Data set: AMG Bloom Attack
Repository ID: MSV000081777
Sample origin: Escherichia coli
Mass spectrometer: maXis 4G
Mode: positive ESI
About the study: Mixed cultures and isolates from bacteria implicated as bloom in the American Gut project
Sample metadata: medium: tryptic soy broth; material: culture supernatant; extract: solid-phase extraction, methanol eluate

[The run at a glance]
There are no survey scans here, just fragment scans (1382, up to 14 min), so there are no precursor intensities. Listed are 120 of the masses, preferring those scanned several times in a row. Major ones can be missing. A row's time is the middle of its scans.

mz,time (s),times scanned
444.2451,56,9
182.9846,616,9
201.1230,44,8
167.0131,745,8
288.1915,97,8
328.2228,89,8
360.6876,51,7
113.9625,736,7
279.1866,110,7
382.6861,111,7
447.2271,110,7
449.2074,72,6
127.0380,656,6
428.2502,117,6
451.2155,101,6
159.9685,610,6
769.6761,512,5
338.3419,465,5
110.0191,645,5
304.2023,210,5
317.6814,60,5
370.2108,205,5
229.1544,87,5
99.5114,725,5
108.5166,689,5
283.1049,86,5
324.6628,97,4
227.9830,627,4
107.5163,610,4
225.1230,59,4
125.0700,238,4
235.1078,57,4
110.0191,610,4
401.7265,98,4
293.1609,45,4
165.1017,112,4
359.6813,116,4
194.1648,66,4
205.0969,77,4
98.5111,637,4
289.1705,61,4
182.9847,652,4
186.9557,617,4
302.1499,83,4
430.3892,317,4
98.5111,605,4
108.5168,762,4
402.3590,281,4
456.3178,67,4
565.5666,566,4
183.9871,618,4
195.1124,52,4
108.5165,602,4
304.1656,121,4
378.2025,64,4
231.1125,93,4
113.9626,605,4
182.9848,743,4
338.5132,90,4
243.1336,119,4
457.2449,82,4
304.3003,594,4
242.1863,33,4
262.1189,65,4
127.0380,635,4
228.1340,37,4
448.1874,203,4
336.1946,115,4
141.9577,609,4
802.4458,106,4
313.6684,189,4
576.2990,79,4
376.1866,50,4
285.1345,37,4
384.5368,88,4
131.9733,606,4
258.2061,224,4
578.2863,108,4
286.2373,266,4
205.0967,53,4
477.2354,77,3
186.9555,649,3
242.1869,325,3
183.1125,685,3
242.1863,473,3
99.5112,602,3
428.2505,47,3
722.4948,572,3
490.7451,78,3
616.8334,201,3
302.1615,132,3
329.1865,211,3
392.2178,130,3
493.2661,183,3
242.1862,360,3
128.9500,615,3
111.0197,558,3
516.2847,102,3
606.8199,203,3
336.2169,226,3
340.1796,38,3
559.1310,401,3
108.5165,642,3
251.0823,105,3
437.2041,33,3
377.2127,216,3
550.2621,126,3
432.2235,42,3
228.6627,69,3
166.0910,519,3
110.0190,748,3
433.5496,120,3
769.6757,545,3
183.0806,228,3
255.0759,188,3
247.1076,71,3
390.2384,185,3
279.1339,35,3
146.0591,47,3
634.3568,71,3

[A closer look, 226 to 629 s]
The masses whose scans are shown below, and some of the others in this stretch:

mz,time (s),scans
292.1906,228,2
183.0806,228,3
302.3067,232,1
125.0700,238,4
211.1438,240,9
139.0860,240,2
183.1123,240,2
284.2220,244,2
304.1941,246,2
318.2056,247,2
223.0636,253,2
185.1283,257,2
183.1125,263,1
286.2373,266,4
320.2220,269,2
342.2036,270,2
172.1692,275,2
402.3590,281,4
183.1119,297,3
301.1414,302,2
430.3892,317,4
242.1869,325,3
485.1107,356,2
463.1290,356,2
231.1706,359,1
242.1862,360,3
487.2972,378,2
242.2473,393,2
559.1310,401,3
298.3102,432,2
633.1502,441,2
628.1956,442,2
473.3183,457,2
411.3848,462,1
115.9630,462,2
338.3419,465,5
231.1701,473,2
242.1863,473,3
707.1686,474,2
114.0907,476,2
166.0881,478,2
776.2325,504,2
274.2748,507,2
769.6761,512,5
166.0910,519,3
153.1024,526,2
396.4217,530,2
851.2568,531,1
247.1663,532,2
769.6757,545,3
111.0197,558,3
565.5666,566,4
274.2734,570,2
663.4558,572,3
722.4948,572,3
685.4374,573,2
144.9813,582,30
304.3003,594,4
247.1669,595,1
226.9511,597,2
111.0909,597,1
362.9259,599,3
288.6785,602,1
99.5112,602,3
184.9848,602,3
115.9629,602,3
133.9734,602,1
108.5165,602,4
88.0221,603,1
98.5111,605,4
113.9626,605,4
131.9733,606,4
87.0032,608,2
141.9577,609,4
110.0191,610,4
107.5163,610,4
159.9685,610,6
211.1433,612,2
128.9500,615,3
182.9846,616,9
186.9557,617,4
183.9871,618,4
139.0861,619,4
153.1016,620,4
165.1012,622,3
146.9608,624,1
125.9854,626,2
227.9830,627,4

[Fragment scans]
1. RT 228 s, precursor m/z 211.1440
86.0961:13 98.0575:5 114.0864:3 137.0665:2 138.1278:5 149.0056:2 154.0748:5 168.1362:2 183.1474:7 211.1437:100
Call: [M+H]+ of C11H18N2O2; a weak lead is Cyclo(proline-leucine), CC(C)CC1NC(=O)C2CCCN2C1=O or something close to it.

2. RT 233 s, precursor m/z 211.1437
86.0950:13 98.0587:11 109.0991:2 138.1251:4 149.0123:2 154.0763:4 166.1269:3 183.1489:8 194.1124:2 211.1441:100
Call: Precursor loses CO to 183.1489.

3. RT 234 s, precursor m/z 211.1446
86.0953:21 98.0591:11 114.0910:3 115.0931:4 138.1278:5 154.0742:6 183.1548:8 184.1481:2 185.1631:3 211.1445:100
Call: By mass alone: 114.0910 C6H12NO+, 86.0953 C5H12N+.

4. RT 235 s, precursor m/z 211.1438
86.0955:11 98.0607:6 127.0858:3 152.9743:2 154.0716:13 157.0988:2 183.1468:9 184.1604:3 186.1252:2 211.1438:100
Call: [M+H]+ of C11H18N2O2; a weak lead is Cyclo(proline-leucine), CC(C)CC1NC(=O)C2CCCN2C1=O or something close to it.

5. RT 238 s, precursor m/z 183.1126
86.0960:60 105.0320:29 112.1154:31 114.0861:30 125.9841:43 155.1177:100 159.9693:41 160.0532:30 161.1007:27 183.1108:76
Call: Ion formula probably C9H15N2O2+.

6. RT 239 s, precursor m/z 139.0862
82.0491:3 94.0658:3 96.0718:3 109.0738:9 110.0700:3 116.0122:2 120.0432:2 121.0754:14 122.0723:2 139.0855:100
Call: Ion formula C7H11N2O+; adduct and structure open. This scan alone may not settle the call.

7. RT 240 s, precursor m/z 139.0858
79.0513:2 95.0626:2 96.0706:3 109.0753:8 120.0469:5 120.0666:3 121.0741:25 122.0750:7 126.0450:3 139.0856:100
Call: Ion formula C7H11N2O+; adduct and structure open. This scan alone may not settle the call.

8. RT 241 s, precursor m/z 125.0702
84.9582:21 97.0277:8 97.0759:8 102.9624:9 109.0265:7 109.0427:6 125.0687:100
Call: Ion formula probably C6H9N2O+. This scan alone may not settle the call.

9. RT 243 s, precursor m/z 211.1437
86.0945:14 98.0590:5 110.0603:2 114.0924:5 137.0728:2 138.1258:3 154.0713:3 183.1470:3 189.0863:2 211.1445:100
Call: Precursor loses CO to 183.1470.

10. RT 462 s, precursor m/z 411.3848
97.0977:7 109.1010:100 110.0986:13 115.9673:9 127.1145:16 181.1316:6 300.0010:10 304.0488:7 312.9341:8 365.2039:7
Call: Ion formula C26H51O3+; adduct and structure open. This scan alone may not settle the call. (p = 0.95).
Fragment ions: 109.1010 C8H13+

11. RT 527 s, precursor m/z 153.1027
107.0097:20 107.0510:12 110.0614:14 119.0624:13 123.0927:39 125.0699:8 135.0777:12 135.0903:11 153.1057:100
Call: Precursor loses H2O to 135.0903, C2H4 to 125.0699. By mass alone: 135.0903 C8H11N2+, 125.0699 C6H9N2O+.

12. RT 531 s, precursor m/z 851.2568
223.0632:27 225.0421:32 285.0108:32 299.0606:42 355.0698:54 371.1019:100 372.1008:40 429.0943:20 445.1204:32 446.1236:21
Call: Reads as siloxane background ion. (p = 0.95)

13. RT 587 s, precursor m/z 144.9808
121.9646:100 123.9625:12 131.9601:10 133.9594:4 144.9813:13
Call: Reads as inorganic or metal-containing ion. (p = 0.80)

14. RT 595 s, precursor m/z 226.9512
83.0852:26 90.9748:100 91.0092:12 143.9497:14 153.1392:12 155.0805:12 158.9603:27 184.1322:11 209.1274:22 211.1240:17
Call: Reads as salt cluster ion. This scan alone may not settle the call. (p = 0.95)

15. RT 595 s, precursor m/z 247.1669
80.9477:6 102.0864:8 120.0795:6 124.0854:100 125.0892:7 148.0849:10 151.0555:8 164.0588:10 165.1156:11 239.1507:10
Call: Ion formula C12H19N6+; adduct and structure open. This scan alone may not settle the call. (p = 0.96).
Fragment ions: 148.0849 C8H10N3+; 124.0854 C6H10N3+; 120.0795 C8H10N+

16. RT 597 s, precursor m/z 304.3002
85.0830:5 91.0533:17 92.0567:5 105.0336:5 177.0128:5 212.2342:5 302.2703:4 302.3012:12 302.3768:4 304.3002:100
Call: By mass alone: 91.0533 C7H7+.

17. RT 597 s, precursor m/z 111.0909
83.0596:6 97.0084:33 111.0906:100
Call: Ion formula C6H11N2+; adduct and structure open. This scan alone may not settle the call.

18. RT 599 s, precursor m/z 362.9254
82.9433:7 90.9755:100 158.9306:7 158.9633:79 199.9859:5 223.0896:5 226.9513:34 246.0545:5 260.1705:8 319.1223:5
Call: Reads as salt cluster ion. (p = 0.80)

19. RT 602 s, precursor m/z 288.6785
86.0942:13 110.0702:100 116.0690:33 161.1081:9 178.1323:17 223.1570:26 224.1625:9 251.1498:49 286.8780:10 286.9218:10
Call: Unassigned.

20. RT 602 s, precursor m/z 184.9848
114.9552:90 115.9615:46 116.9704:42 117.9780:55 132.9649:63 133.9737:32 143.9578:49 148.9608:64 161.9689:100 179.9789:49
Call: Reads as inorganic or metal-containing ion. (p = 0.80)

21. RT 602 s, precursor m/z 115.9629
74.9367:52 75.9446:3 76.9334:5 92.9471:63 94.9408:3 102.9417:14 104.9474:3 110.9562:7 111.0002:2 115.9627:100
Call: Reads as inorganic or metal-containing ion. This scan alone may not settle the call. (p = 0.78)

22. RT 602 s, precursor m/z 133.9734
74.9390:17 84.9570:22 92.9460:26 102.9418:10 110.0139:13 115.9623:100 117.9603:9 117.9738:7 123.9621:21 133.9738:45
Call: Reads as inorganic or metal-containing ion. (p = 0.80)

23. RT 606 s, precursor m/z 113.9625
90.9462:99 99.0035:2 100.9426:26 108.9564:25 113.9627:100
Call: Reads as inorganic or metal-containing ion. (p = 0.80)

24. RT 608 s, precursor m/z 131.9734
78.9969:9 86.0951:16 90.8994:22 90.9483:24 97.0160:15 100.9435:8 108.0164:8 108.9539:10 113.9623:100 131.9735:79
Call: Probably not a sample metabolite as such: iron adduct ion, FeC2H6NO2+. This scan alone may not settle the call. (p = 0.94)

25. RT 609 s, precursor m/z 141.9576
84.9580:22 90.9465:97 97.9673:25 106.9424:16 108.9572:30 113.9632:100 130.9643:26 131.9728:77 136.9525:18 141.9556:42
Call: Reads as inorganic or metal-containing ion. (p = 0.80)

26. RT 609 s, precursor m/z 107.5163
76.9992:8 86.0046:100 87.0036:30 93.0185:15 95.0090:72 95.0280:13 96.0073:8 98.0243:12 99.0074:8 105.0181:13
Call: Not annotated.

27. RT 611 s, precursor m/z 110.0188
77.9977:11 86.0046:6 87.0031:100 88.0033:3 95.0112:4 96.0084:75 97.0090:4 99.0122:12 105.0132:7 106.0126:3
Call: Reads as inorganic or metal-containing ion. (p = 0.81)

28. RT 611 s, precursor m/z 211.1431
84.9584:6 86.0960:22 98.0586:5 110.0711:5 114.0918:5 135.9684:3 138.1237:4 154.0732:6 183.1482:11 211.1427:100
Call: [M+H]+ of C11H18N2O2; a weak lead is Cyclo(proline-leucine), CC(C)CC1NC(=O)C2CCCN2C1=O or something close to it.

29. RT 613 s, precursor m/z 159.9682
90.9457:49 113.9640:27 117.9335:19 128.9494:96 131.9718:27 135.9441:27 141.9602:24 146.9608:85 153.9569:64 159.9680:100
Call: Reads as inorganic or metal-containing ion. (p = 0.80)

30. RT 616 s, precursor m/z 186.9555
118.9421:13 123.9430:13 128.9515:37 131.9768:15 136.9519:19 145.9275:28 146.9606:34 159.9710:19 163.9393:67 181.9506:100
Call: Reads as inorganic or metal-containing ion. (p = 0.80)

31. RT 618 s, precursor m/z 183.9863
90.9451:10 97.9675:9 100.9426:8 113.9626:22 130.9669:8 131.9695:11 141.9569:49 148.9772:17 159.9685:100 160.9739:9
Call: Reads as inorganic or metal-containing ion. (p = 0.80)

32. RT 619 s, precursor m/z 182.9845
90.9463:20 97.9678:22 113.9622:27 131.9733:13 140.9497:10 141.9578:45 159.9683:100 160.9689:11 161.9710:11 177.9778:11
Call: Reads as inorganic or metal-containing ion. (p = 0.80)

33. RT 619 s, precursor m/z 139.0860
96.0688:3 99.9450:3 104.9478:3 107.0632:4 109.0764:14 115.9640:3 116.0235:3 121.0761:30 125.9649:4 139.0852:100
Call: Ion formula C7H11N2O+; adduct and structure open. This scan alone may not settle the call.

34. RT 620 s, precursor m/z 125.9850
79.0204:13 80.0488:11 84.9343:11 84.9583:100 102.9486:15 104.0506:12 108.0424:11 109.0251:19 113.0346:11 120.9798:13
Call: Reads as inorganic or metal-containing ion. This scan alone may not settle the call. (p = 0.61)

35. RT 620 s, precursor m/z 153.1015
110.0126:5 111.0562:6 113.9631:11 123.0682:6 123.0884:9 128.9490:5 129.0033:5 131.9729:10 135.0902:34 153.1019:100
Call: Ion formula C8H13N2O+; adduct and structure open. This scan alone may not settle the call.

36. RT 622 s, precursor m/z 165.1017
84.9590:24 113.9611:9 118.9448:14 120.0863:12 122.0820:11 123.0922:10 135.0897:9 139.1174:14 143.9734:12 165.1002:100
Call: Ion formula probably C9H13N2O+. This scan alone may not settle the call.

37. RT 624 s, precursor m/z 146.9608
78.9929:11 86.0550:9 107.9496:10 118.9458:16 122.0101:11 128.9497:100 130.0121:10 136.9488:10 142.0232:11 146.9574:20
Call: Ion formula probably C2H5Cl2O3+. Another ion of the same compound would help confirm this. (p = 0.69).
Fragment ions: 128.9497 C2H3Cl2O2+

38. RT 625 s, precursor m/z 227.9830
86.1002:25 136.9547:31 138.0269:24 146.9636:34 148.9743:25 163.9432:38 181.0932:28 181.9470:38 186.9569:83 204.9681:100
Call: Reads as inorganic or metal-containing ion. (p = 0.65)

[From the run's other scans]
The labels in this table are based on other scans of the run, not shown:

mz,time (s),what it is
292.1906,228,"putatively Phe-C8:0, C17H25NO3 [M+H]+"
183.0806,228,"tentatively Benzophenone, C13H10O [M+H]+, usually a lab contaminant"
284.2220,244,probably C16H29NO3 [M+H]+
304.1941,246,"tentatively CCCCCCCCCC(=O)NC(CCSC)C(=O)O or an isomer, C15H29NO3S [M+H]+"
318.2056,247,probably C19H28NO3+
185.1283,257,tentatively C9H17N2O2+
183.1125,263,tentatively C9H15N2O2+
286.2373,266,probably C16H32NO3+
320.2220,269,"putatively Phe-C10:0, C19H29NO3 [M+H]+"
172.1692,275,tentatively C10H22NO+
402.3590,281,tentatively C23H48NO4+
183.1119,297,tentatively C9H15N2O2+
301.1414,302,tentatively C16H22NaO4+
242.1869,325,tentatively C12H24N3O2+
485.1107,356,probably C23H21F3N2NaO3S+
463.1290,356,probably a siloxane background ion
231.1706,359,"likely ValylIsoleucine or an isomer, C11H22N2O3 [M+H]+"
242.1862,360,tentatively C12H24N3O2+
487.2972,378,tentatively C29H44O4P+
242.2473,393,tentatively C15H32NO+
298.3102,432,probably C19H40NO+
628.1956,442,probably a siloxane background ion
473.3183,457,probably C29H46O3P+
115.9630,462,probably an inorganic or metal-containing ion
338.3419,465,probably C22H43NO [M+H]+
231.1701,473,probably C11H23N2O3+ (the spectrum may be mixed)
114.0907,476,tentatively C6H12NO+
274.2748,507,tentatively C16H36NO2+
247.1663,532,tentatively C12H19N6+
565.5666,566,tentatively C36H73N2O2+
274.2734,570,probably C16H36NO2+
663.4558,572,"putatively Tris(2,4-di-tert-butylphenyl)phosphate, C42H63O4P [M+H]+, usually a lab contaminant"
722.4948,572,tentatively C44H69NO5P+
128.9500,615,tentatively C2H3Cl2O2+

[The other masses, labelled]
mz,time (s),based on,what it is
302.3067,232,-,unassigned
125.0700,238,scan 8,tentatively C6H9N2O+
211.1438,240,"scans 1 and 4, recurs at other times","tentatively Cyclo(proline-leucine) or an isomer, C11H18N2O2 [M+H]+ (perhaps background, or a peak's tail)"
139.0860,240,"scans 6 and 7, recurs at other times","probably C7H11N2O+ (perhaps background, or a peak's tail)"
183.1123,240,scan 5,tentatively C9H15N2O2+
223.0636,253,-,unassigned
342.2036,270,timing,probably [M+Na]+ of the molecule that gives 320.2220 (putatively Phe-C10:0)
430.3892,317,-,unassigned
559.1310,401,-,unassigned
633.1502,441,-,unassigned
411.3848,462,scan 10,probably C26H51O3+
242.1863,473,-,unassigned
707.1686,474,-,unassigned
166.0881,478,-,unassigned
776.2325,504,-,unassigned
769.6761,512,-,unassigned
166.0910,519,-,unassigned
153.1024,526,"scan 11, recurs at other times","unassigned (perhaps background, or a peak's tail)"
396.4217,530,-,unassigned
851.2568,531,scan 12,probably a siloxane background ion
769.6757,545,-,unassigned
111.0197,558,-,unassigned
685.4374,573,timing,"probably [M+Na]+ of the molecule that gives 663.4558 (putatively Tris(2,4-di-tert-butylphenyl)phosphate), usually a lab contaminant"
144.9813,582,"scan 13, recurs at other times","probably an inorganic or metal-containing ion (perhaps background, or a peak's tail)"
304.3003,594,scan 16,unassigned
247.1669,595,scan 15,probably C12H19N6+
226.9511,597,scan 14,probably a salt cluster ion
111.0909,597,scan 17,probably C6H11N2+
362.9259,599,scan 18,probably a salt cluster ion
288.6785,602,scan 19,unassigned
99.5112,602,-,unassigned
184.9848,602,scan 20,probably an inorganic or metal-containing ion
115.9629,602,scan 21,probably an inorganic or metal-containing ion
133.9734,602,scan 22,probably an inorganic or metal-containing ion
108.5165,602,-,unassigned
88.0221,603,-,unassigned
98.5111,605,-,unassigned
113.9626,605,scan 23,probably an inorganic or metal-containing ion
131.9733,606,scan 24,probably an iron adduct ion
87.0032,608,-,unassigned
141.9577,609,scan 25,probably an inorganic or metal-containing ion
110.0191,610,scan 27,probably an inorganic or metal-containing ion
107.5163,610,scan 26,unassigned
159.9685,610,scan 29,probably an inorganic or metal-containing ion
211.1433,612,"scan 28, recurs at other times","tentatively Cyclo(proline-leucine) or an isomer, C11H18N2O2 [M+H]+ (perhaps background, or a peak's tail)"
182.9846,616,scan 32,probably an inorganic or metal-containing ion
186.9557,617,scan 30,probably an inorganic or metal-containing ion
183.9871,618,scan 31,probably an inorganic or metal-containing ion
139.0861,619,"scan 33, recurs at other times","probably C7H11N2O+ (perhaps background, or a peak's tail)"
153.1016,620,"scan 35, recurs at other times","probably C8H13N2O+ (perhaps background, or a peak's tail)"
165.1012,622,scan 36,tentatively C9H13N2O+
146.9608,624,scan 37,tentatively C2H5Cl2O3+
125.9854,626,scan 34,probably an inorganic or metal-containing ion
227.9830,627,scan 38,probably an inorganic or metal-containing ion

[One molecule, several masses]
- At 269 s, 2 masses probably come from one molecule, putatively Phe-C10:0 (C19H29NO3): 320.2220 [M+H]+ and 342.2036 [M+Na]+.
- At 572 s, 2 masses probably come from one molecule, putatively Tris(2,4-di-tert-butylphenyl)phosphate (C42H63O4P), usually a lab contaminant: 663.4558 [M+H]+ and 685.4374 [M+Na]+.